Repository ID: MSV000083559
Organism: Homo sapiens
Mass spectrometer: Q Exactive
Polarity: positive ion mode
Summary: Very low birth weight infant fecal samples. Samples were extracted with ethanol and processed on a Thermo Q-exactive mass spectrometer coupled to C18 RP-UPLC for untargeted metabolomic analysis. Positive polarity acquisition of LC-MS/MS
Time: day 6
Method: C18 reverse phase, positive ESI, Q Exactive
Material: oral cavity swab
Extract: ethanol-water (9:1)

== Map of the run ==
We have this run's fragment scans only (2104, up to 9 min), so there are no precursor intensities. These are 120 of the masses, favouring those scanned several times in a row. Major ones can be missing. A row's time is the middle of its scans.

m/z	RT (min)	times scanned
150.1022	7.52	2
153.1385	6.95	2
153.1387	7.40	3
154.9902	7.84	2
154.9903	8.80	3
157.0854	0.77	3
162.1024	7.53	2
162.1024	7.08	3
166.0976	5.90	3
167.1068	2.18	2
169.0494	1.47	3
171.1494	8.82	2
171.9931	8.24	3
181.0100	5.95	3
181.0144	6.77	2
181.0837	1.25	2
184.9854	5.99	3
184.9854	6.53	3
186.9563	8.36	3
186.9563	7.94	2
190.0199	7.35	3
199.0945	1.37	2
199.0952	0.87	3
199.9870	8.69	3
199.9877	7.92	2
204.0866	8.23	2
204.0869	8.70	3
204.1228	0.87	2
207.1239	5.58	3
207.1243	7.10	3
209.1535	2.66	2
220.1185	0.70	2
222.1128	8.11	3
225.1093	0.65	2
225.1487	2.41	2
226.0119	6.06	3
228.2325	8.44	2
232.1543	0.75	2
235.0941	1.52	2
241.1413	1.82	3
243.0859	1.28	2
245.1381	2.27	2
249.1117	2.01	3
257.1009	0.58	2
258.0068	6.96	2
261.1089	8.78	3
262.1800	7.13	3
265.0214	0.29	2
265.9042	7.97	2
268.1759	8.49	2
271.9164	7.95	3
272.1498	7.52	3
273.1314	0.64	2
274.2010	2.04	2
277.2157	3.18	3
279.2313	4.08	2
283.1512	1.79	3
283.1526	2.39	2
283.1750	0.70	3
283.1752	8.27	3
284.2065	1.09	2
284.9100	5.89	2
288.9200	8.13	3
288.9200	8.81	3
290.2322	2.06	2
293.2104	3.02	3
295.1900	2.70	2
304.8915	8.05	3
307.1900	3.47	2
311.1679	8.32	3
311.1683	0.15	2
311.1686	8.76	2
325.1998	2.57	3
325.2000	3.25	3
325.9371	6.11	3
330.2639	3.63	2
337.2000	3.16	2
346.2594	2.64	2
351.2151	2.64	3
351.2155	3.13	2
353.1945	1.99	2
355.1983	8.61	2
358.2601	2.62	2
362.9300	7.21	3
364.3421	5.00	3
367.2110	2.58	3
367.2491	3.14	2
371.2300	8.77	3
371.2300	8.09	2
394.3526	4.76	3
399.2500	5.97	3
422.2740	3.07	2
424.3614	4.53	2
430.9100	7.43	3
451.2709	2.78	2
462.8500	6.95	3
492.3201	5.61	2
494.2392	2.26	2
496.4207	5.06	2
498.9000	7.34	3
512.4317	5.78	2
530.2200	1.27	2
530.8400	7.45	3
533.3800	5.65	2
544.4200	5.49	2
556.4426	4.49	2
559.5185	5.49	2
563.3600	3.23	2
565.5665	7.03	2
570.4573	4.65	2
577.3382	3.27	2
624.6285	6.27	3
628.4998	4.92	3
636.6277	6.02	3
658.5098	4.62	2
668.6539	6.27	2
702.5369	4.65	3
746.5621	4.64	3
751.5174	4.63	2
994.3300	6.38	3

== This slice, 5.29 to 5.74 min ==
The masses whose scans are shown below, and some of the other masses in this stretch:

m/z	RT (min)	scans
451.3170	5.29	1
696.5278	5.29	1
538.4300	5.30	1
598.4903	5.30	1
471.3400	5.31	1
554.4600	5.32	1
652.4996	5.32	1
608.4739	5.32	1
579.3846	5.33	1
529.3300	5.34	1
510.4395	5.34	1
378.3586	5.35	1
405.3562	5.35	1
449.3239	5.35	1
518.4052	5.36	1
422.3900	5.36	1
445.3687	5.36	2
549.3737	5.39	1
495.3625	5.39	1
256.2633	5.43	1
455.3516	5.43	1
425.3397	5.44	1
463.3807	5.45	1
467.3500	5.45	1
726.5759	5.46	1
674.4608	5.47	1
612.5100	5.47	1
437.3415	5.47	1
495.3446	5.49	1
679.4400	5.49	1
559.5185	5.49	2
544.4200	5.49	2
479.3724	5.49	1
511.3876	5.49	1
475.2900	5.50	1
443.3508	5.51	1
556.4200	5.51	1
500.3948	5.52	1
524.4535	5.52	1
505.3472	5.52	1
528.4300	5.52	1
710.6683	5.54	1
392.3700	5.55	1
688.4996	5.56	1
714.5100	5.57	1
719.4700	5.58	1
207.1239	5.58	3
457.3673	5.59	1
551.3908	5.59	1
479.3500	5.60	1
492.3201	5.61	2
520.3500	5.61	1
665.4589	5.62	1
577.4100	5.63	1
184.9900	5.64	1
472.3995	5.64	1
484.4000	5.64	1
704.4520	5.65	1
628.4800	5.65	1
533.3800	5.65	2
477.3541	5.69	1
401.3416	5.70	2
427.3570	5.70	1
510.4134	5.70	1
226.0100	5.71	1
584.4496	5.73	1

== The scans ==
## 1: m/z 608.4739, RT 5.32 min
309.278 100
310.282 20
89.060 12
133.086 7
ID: C32H66NO9+; most likely C32H62O9 as [M+NH4]+. No structure assigned.
Structure candidates for C32H62O9 [M+NH4]+, most likely first: CCCCCCCCC=CCCCCCCCC(=O)OCCOCCOCCOCCOCCOCCOCCO (in silico): 0.17; not listed: 0.83
Assigned peaks: 309.278 C20H37O2+

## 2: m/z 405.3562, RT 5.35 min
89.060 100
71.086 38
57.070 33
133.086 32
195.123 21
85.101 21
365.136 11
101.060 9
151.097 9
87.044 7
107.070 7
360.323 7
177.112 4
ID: C23H49O5+; most likely C23H48O5 as [M+H]+. No structure assigned. Class: Organooxygen compounds.
Assigned peaks: 195.123 C8H19O5+; 151.097 C6H15O4+; 107.070 C4H11O3+; 101.060 C5H9O2+; 87.044 C4H7O2+; 85.101 C6H13+; 71.086 C5H11+; 57.070 C4H9+

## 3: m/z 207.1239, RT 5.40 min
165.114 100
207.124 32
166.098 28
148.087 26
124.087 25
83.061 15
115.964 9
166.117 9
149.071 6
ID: C10H15N4O+; most likely C10H14N4O as [M+H]+. No structure assigned.
Assigned peaks: 207.124 C10H15N4O+ (precursor); 166.098 C8H12N3O+ (loss of C2H3N); 165.114 C8H13N4+ (loss of C2H2O); 149.071 C8H9N2O+ (loss of C2H6N2); 148.087 C8H10N3+ (loss of C2H5NO); 124.087 C6H10N3+ (loss of C4H5NO); 83.061 C4H7N2+

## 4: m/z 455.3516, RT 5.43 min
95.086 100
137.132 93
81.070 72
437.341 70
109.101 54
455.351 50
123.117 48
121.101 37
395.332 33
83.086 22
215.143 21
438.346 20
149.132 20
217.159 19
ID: C30H47O3+; most likely C30H46O3 as [M+H]+. No structure assigned.
Assigned peaks: 455.351 C30H47O3+ (precursor); 437.341 C30H45O2+ (loss of H2O); 395.332 C28H43O+ (loss of C2H4O2); 217.159 C15H21O+; 215.143 C15H19O+; 149.132 C11H17+; 137.132 C10H17+; 123.117 C9H15+; 121.101 C9H13+; 109.101 C8H13+; 95.086 C7H11+; 83.086 C6H11+; 81.070 C6H9+

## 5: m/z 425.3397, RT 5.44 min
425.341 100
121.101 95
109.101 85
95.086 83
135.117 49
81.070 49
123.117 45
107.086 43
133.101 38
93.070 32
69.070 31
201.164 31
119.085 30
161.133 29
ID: The ion is C29H45O2+.
Assigned peaks: 425.341 C29H45O2+ (precursor); 201.164 C15H21+; 161.133 C12H17+; 135.117 C10H15+; 133.101 C10H13+; 123.117 C9H15+; 121.101 C9H13+; 119.085 C9H11+; 109.101 C8H13+; 107.086 C8H11+; 95.086 C7H11+; 93.070 C7H9+; 81.070 C6H9+; 69.070 C5H9+

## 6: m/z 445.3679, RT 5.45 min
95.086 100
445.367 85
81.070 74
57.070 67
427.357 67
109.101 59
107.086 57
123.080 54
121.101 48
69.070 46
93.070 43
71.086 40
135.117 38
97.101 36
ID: The ion is C29H49O3+.
Assigned peaks: 445.367 C29H49O3+ (precursor); 427.357 C29H47O2+ (loss of H2O); 135.117 C10H15+; 123.080 C8H11O+; 121.101 C9H13+; 109.101 C8H13+; 107.086 C8H11+; 97.101 C7H13+; 95.086 C7H11+; 93.070 C7H9+; 81.070 C6H9+; 71.086 C5H11+; 69.070 C5H9+; 57.070 C4H9+

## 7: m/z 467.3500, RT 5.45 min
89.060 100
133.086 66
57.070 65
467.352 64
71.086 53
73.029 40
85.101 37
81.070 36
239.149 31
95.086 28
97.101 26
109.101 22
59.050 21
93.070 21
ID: The ion is C29H48NaO3+. This ion alone may not settle the call.
Assigned peaks: 467.352 C29H48NaO3+ (precursor); 109.101 C8H13+; 97.101 C7H13+; 95.086 C7H11+; 93.070 C7H9+; 85.101 C6H13+; 81.070 C6H9+; 73.029 C3H5O2+; 71.086 C5H11+; 59.050 C3H7O+; 57.070 C4H9+

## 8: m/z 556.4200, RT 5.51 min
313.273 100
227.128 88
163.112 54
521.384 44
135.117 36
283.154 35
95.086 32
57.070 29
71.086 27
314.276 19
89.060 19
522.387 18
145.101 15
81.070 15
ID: C31H58NO7+; most likely C31H54O7 as [M+NH4]+. No structure assigned.
Assigned peaks: 521.384 C31H53O6+ (loss of H2O + NH3); 313.273 C19H37O3+; 283.154 C15H23O5+; 227.128 C12H19O4+; 163.112 C11H15O+; 145.101 C11H13+; 135.117 C10H15+; 95.086 C7H11+; 81.070 C6H9+; 71.086 C5H11+; 57.070 C4H9+

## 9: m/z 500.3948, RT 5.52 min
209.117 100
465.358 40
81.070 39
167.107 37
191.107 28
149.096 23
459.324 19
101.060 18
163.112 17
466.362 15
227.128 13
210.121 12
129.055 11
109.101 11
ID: C28H54NO6+; most likely C28H50O6 as [M+NH4]+. No structure assigned.
Assigned peaks: 465.358 C28H49O5+ (loss of H2O + NH3); 227.128 C12H19O4+; 209.117 C12H17O3+; 191.107 C12H15O2+; 167.107 C10H15O2+; 163.112 C11H15O+; 149.096 C10H13O+; 129.055 C6H9O3+; 109.101 C8H13+; 101.060 C5H9O2+; 81.070 C6H9+

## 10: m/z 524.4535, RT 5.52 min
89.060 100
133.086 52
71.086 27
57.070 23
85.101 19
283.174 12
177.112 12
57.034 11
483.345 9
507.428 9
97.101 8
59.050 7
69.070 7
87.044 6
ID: C28H62NO7+; most likely C28H58O7 as [M+NH4]+. No structure assigned.
Structure candidates for C28H58O7 [M+NH4]+, most likely first: CCCCCCCCCCCCCCCCOCCOCCOCCOCCOCCOCCO: 0.49; not listed: 0.51
Assigned peaks: 507.428 C28H59O7+ (loss of NH3); 283.174 C12H27O7+; 97.101 C7H13+; 87.044 C4H7O2+; 85.101 C6H13+; 71.086 C5H11+; 69.070 C5H9+; 59.050 C3H7O+; 57.070 C4H9+; 57.034 C3H5O+

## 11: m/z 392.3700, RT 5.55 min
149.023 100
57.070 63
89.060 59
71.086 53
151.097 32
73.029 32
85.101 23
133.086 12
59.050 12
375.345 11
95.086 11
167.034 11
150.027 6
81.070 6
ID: Losses from the precursor: NH3 to 375.345. Fragments with one fitting formula: 133.086 C6H13O3+, 95.086 C7H11+, 89.060 C4H9O2+, 85.101 C6H13+, 81.070 C6H9+, 73.029 C3H5O2+, 71.086 C5H11+, 59.050 C3H7O+, 57.070 C4H9+. Commonly read as 89.060 (polyethylene glycol unit), though other structures fit. No confident formula. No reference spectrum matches.

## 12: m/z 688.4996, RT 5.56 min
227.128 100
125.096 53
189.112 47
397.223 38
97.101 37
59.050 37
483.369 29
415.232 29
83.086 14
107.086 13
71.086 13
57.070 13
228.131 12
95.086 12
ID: Tentative composition C37H70NO10+.
Assigned peaks: 483.369 C28H51O6+; 415.232 C21H35O8+; 227.128 C12H19O4+; 189.112 C9H17O4+; 125.096 C8H13O+; 107.086 C8H11+; 97.101 C7H13+; 95.086 C7H11+; 83.086 C6H11+; 71.086 C5H11+; 59.050 C3H7O+; 57.070 C4H9+

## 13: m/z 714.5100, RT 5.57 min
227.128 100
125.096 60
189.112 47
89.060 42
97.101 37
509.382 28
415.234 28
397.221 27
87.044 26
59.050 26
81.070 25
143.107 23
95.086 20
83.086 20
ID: Tentative composition C39H72NO10+.
Assigned peaks: 509.382 C30H53O6+; 415.234 C21H35O8+; 397.221 C21H33O7+; 227.128 C12H19O4+; 189.112 C9H17O4+; 143.107 C8H15O2+; 125.096 C8H13O+; 97.101 C7H13+; 95.086 C7H11+; 87.044 C4H7O2+; 83.086 C6H11+; 81.070 C6H9+; 59.050 C3H7O+

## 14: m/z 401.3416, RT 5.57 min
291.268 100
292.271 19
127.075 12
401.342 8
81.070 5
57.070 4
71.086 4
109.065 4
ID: Tentative composition C27H45O2+.
Assigned peaks: 401.342 C27H45O2+ (precursor); 291.268 C20H35O+; 127.075 C7H11O2+; 109.065 C7H9O+; 81.070 C6H9+; 71.086 C5H11+; 57.070 C4H9+

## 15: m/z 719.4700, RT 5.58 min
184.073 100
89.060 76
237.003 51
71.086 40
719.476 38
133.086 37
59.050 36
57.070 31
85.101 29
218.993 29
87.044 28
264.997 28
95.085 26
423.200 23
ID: Fragments with one fitting formula: 95.085 C7H11+, 89.060 C4H9O2+, 87.044 C4H7O2+, 85.101 C6H13+, 71.086 C5H11+, 59.050 C3H7O+, 57.070 C4H9+. Commonly read as 89.060 (polyethylene glycol unit), though other structures fit. Formula candidates: C41H67O10+, score 0.19; C34H72O13P+, score 0.08. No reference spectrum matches.

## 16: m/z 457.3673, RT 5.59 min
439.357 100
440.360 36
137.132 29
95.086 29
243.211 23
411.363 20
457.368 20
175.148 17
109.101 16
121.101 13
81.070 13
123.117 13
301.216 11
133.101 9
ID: C30H49O3+; most likely C30H48O3 as [M+H]+. No structure assigned.
Assigned peaks: 457.368 C30H49O3+ (precursor); 439.357 C30H47O2+ (loss of H2O); 411.363 C29H47O+ (loss of CH2O2); 301.216 C20H29O2+; 243.211 C18H27+; 175.148 C13H19+; 137.132 C10H17+; 133.101 C10H13+; 123.117 C9H15+; 121.101 C9H13+; 109.101 C8H13+; 95.086 C7H11+; 81.070 C6H9+

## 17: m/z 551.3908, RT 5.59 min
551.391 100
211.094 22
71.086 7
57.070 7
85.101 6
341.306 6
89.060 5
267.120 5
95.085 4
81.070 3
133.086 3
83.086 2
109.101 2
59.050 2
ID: Comes out with scan 10, and together they fit one molecule, C28H58O7, as [M+NH4]+ there and [M+2Na-H]+ here. Without that clue: Tentative composition C30H56NaO7+.
Assigned peaks: 551.391 C30H56NaO7+ (precursor); 341.306 C21H41O3+; 267.120 C12H20NaO5+; 211.094 C9H16NaO4+; 109.101 C8H13+; 95.085 C7H11+; 85.101 C6H13+; 83.086 C6H11+; 81.070 C6H9+; 71.086 C5H11+; 59.050 C3H7O+; 57.070 C4H9+

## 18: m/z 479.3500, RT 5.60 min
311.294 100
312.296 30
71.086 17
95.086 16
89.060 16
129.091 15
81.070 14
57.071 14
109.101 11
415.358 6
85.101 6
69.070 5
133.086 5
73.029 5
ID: Elutes with scan 16, and together they fit one molecule, C30H48O3, as [M+H]+ there and [M+Na]+ here. Without that clue: Fragments with one fitting formula: 129.091 C7H13O2+, 109.101 C8H13+, 95.086 C7H11+, 89.060 C4H9O2+, 85.101 C6H13+, 81.070 C6H9+, 71.086 C5H11+, 69.070 C5H9+, 57.071 C4H9+. Commonly read as 89.060 (polyethylene glycol unit), though other structures fit. No confident formula. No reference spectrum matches.

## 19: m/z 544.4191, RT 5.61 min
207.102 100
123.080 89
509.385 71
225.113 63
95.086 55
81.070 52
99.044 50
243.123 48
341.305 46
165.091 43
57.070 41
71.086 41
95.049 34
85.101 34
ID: C30H58NO7+; most likely C30H54O7 as [M+NH4]+. No structure assigned.
Assigned peaks: 509.385 C30H53O6+ (loss of H2O + NH3); 341.305 C21H41O3+; 243.123 C12H19O5+; 225.113 C12H17O4+; 207.102 C12H15O3+; 165.091 C10H13O2+; 123.080 C8H11O+; 99.044 C5H7O2+; 95.086 C7H11+; 95.049 C6H7O+; 85.101 C6H13+; 81.070 C6H9+; 71.086 C5H11+; 57.070 C4H9+

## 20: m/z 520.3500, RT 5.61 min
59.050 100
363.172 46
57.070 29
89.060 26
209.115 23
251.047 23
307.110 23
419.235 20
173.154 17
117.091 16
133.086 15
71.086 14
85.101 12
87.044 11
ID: Fragments with one fitting formula: 89.060 C4H9O2+, 87.044 C4H7O2+, 85.101 C6H13+, 71.086 C5H11+, 59.050 C3H7O+, 57.070 C4H9+. Commonly read as 89.060 (polyethylene glycol unit), though other structures fit. No confident formula. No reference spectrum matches.

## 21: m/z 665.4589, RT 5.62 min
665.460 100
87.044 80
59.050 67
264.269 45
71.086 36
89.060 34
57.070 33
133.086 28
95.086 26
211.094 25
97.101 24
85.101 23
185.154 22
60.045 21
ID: Tentative composition C36H66NaO9+.
Assigned peaks: 665.460 C36H66NaO9+ (precursor); 211.094 C9H16NaO4+; 185.154 C11H21O2+; 97.101 C7H13+; 95.086 C7H11+; 87.044 C4H7O2+; 85.101 C6H13+; 71.086 C5H11+; 59.050 C3H7O+; 57.070 C4H9+

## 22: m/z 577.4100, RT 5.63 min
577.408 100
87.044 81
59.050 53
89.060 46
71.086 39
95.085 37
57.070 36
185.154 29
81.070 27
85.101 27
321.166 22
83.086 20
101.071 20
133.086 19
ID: Tentative composition C34H57O7+. A better scan would help confirm this.
Assigned peaks: 577.408 C34H57O7+ (precursor); 185.154 C11H21O2+; 95.085 C7H11+; 87.044 C4H7O2+; 85.101 C6H13+; 83.086 C6H11+; 81.070 C6H9+; 71.086 C5H11+; 59.050 C3H7O+; 57.070 C4H9+

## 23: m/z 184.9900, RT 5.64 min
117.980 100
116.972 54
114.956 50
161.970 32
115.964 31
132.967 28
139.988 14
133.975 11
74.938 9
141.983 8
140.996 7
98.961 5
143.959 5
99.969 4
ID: Likely inorganic or metal-containing ion.

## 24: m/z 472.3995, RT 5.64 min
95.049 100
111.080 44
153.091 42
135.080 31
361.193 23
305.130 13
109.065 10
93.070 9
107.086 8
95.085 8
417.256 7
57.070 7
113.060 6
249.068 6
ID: Tentative composition C27H54NO5+. A better scan would help confirm this.
Assigned peaks: 153.091 C9H13O2+; 135.080 C9H11O+; 113.060 C6H9O2+; 111.080 C7H11O+; 109.065 C7H9O+; 107.086 C8H11+; 95.085 C7H11+; 95.049 C6H7O+; 93.070 C7H9+; 57.070 C4H9+

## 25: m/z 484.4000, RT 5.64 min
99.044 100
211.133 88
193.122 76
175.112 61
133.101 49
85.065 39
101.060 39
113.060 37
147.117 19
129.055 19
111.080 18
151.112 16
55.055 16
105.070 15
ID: C28H54NO5+; most likely C28H50O5 as [M+NH4]+. No structure assigned.
Assigned peaks: 211.133 C12H19O3+; 193.122 C12H17O2+; 175.112 C12H15O+; 151.112 C10H15O+; 147.117 C11H15+; 133.101 C10H13+; 129.055 C6H9O3+; 113.060 C6H9O2+; 111.080 C7H11O+; 105.070 C8H9+; 101.060 C5H9O2+; 99.044 C5H7O2+; 85.065 C5H9O+; 55.055 C4H7+

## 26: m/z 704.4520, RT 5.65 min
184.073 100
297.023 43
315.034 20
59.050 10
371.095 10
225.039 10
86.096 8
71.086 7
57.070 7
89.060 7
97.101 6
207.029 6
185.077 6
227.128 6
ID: Fragments with one fitting formula: 97.101 C7H13+, 89.060 C4H9O2+, 86.096 C5H12N+, 71.086 C5H11+, 59.050 C3H7O+, 57.070 C4H9+. Formula candidates: C36H67NO10P+, score 0.12. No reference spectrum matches.

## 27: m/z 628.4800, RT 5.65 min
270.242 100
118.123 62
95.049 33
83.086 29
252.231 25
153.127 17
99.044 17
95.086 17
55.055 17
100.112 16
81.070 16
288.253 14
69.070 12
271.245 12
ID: Tentative composition C35H66NO8+.
Assigned peaks: 288.253 C16H34NO3+; 270.242 C16H32NO2+; 252.231 C16H30NO+; 153.127 C10H17O+; 99.044 C5H7O2+; 95.086 C7H11+; 95.049 C6H7O+; 83.086 C6H11+; 81.070 C6H9+; 69.070 C5H9+; 55.055 C4H7+

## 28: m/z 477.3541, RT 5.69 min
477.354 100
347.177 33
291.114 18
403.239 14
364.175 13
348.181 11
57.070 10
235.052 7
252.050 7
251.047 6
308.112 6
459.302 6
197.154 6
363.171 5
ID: Tentative composition C27H50NaO5+. A better scan would help confirm this.

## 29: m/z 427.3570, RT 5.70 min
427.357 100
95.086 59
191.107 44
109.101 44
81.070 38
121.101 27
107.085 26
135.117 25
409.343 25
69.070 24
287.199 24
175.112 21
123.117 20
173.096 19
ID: The ion is C29H47O2+. Class: Steroids and steroid derivatives.
Structure candidates for C29H46O2 [M+H]+, most likely first: CCC(CCC(C)C1CCC2(C)C1CCC1C2CC(=O)C2=CC(=O)CCC21C)C(C)C: 0.07; CCC(CCC(C)C1CCC2C3=CC(=O)C4CC(=O)CCC4(C)C3CCC21C)C(C)C (in silico): 0.06; not listed: 0.87
Assigned peaks: 427.357 C29H47O2+ (precursor); 287.199 C19H27O2+; 191.107 C12H15O2+; 175.112 C12H15O+; 173.096 C12H13O+; 135.117 C10H15+; 123.117 C9H15+; 121.101 C9H13+; 109.101 C8H13+; 107.085 C8H11+; 95.086 C7H11+; 81.070 C6H9+; 69.070 C5H9+

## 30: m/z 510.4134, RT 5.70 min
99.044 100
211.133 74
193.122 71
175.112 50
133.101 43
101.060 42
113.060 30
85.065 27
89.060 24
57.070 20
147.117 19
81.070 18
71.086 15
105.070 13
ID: C30H56NO5+; most likely C30H52O5 as [M+NH4]+. No structure assigned.
Assigned peaks: 211.133 C12H19O3+; 193.122 C12H17O2+; 175.112 C12H15O+; 147.117 C11H15+; 133.101 C10H13+; 113.060 C6H9O2+; 105.070 C8H9+; 101.060 C5H9O2+; 99.044 C5H7O2+; 85.065 C5H9O+; 81.070 C6H9+; 71.086 C5H11+; 57.070 C4H9+

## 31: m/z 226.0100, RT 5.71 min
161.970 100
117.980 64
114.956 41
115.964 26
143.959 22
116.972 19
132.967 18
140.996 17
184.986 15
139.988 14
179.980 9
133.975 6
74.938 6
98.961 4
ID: Likely inorganic or metal-containing ion.

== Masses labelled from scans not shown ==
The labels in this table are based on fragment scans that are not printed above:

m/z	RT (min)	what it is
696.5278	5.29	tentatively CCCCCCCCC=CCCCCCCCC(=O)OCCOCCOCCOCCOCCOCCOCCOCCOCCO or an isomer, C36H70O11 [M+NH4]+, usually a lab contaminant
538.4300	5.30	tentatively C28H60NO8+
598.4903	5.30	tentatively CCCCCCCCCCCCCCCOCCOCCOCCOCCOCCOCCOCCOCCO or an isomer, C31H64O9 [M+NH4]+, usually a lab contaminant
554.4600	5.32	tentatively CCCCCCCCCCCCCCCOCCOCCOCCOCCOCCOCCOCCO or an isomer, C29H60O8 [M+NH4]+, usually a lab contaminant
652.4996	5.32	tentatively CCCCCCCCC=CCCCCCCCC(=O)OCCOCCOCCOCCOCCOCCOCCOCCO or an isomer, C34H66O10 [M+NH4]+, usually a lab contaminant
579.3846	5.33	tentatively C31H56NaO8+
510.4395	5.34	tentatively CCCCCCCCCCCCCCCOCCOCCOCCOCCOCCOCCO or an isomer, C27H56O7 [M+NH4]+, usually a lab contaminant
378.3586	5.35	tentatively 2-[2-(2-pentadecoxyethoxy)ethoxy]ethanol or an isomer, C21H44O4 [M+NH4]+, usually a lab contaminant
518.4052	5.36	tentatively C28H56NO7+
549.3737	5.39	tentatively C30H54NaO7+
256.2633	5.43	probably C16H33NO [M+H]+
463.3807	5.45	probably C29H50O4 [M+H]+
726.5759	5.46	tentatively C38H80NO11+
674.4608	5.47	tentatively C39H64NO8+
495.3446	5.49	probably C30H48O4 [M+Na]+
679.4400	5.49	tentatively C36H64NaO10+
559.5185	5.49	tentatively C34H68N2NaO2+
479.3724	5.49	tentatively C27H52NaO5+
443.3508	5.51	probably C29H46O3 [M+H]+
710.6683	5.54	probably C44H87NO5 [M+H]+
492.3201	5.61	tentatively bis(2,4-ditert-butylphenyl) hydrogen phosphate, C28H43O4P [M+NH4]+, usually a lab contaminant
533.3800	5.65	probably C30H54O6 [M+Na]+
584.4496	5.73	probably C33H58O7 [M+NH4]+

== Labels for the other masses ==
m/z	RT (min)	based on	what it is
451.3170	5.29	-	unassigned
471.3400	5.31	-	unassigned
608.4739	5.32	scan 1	probably C32H62O9 [M+NH4]+
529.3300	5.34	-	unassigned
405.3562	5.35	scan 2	probably C23H48O5 [M+H]+
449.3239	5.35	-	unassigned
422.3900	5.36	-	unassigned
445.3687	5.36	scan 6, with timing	probably [M+H-H2O]+ of the molecule that gives 463.3807 (C29H50O4)
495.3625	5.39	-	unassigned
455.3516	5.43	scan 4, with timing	probably [M+H-H2O]+ of the molecule that gives 495.3446 (C30H48O4)
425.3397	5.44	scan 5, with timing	probably [M+H-H2O]+ of the molecule that gives 443.3508 (C29H46O3)
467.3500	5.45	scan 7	probably C29H48NaO3+
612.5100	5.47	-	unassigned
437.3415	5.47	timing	probably [M+H-2H2O]+ of the molecule that gives 495.3446 (C30H48O4)
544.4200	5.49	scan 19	probably C30H54O7 [M+NH4]+
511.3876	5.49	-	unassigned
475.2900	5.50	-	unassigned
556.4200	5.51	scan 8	probably C31H54O7 [M+NH4]+
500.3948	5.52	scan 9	probably C28H50O6 [M+NH4]+
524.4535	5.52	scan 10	probably C28H58O7 [M+NH4]+
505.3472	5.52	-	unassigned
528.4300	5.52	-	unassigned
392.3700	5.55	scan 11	unassigned
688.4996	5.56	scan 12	tentatively C37H70NO10+
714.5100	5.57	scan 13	tentatively C39H72NO10+
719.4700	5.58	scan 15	unassigned
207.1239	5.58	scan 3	probably C10H14N4O [M+H]+
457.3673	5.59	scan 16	probably C30H48O3 [M+H]+
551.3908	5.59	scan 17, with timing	tentatively C30H56NaO7+, though it may just be [M+2Na-H]+ of the molecule that gives 524.4535 (C28H58O7)
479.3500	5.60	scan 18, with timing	probably [M+Na]+ of the molecule that gives 457.3673 (C30H48O3)
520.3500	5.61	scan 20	unassigned
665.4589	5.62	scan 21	tentatively C36H66NaO9+
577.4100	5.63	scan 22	tentatively C34H57O7+
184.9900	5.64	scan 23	probably an inorganic or metal-containing ion
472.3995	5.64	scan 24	tentatively C27H54NO5+
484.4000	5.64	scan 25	probably C28H50O5 [M+NH4]+
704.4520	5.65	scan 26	unassigned
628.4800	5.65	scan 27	tentatively C35H66NO8+
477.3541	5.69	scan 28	tentatively C27H50NaO5+
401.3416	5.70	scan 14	tentatively C27H45O2+
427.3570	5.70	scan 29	C29H47O2+
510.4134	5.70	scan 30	probably C30H52O5 [M+NH4]+
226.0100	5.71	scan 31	probably an inorganic or metal-containing ion

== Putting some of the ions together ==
- At 5.45 min, 2 masses probably come from one molecule, C29H50O4: 463.3807 [M+H]+ and 445.3687 [M+H-H2O]+.
- At 5.49 min, 3 masses probably come from one molecule, C30H48O4: 495.3446 [M+Na]+, 455.3516 [M+H-H2O]+ and 437.3415 [M+H-2H2O]+.
- At 5.51 min, 2 masses probably come from one molecule, C29H46O3: 443.3508 [M+H]+ and 425.3397 [M+H-H2O]+.
- At 5.59 min, 2 masses probably come from one molecule, C30H48O3: 457.3673 [M+H]+ and 479.3500 [M+Na]+.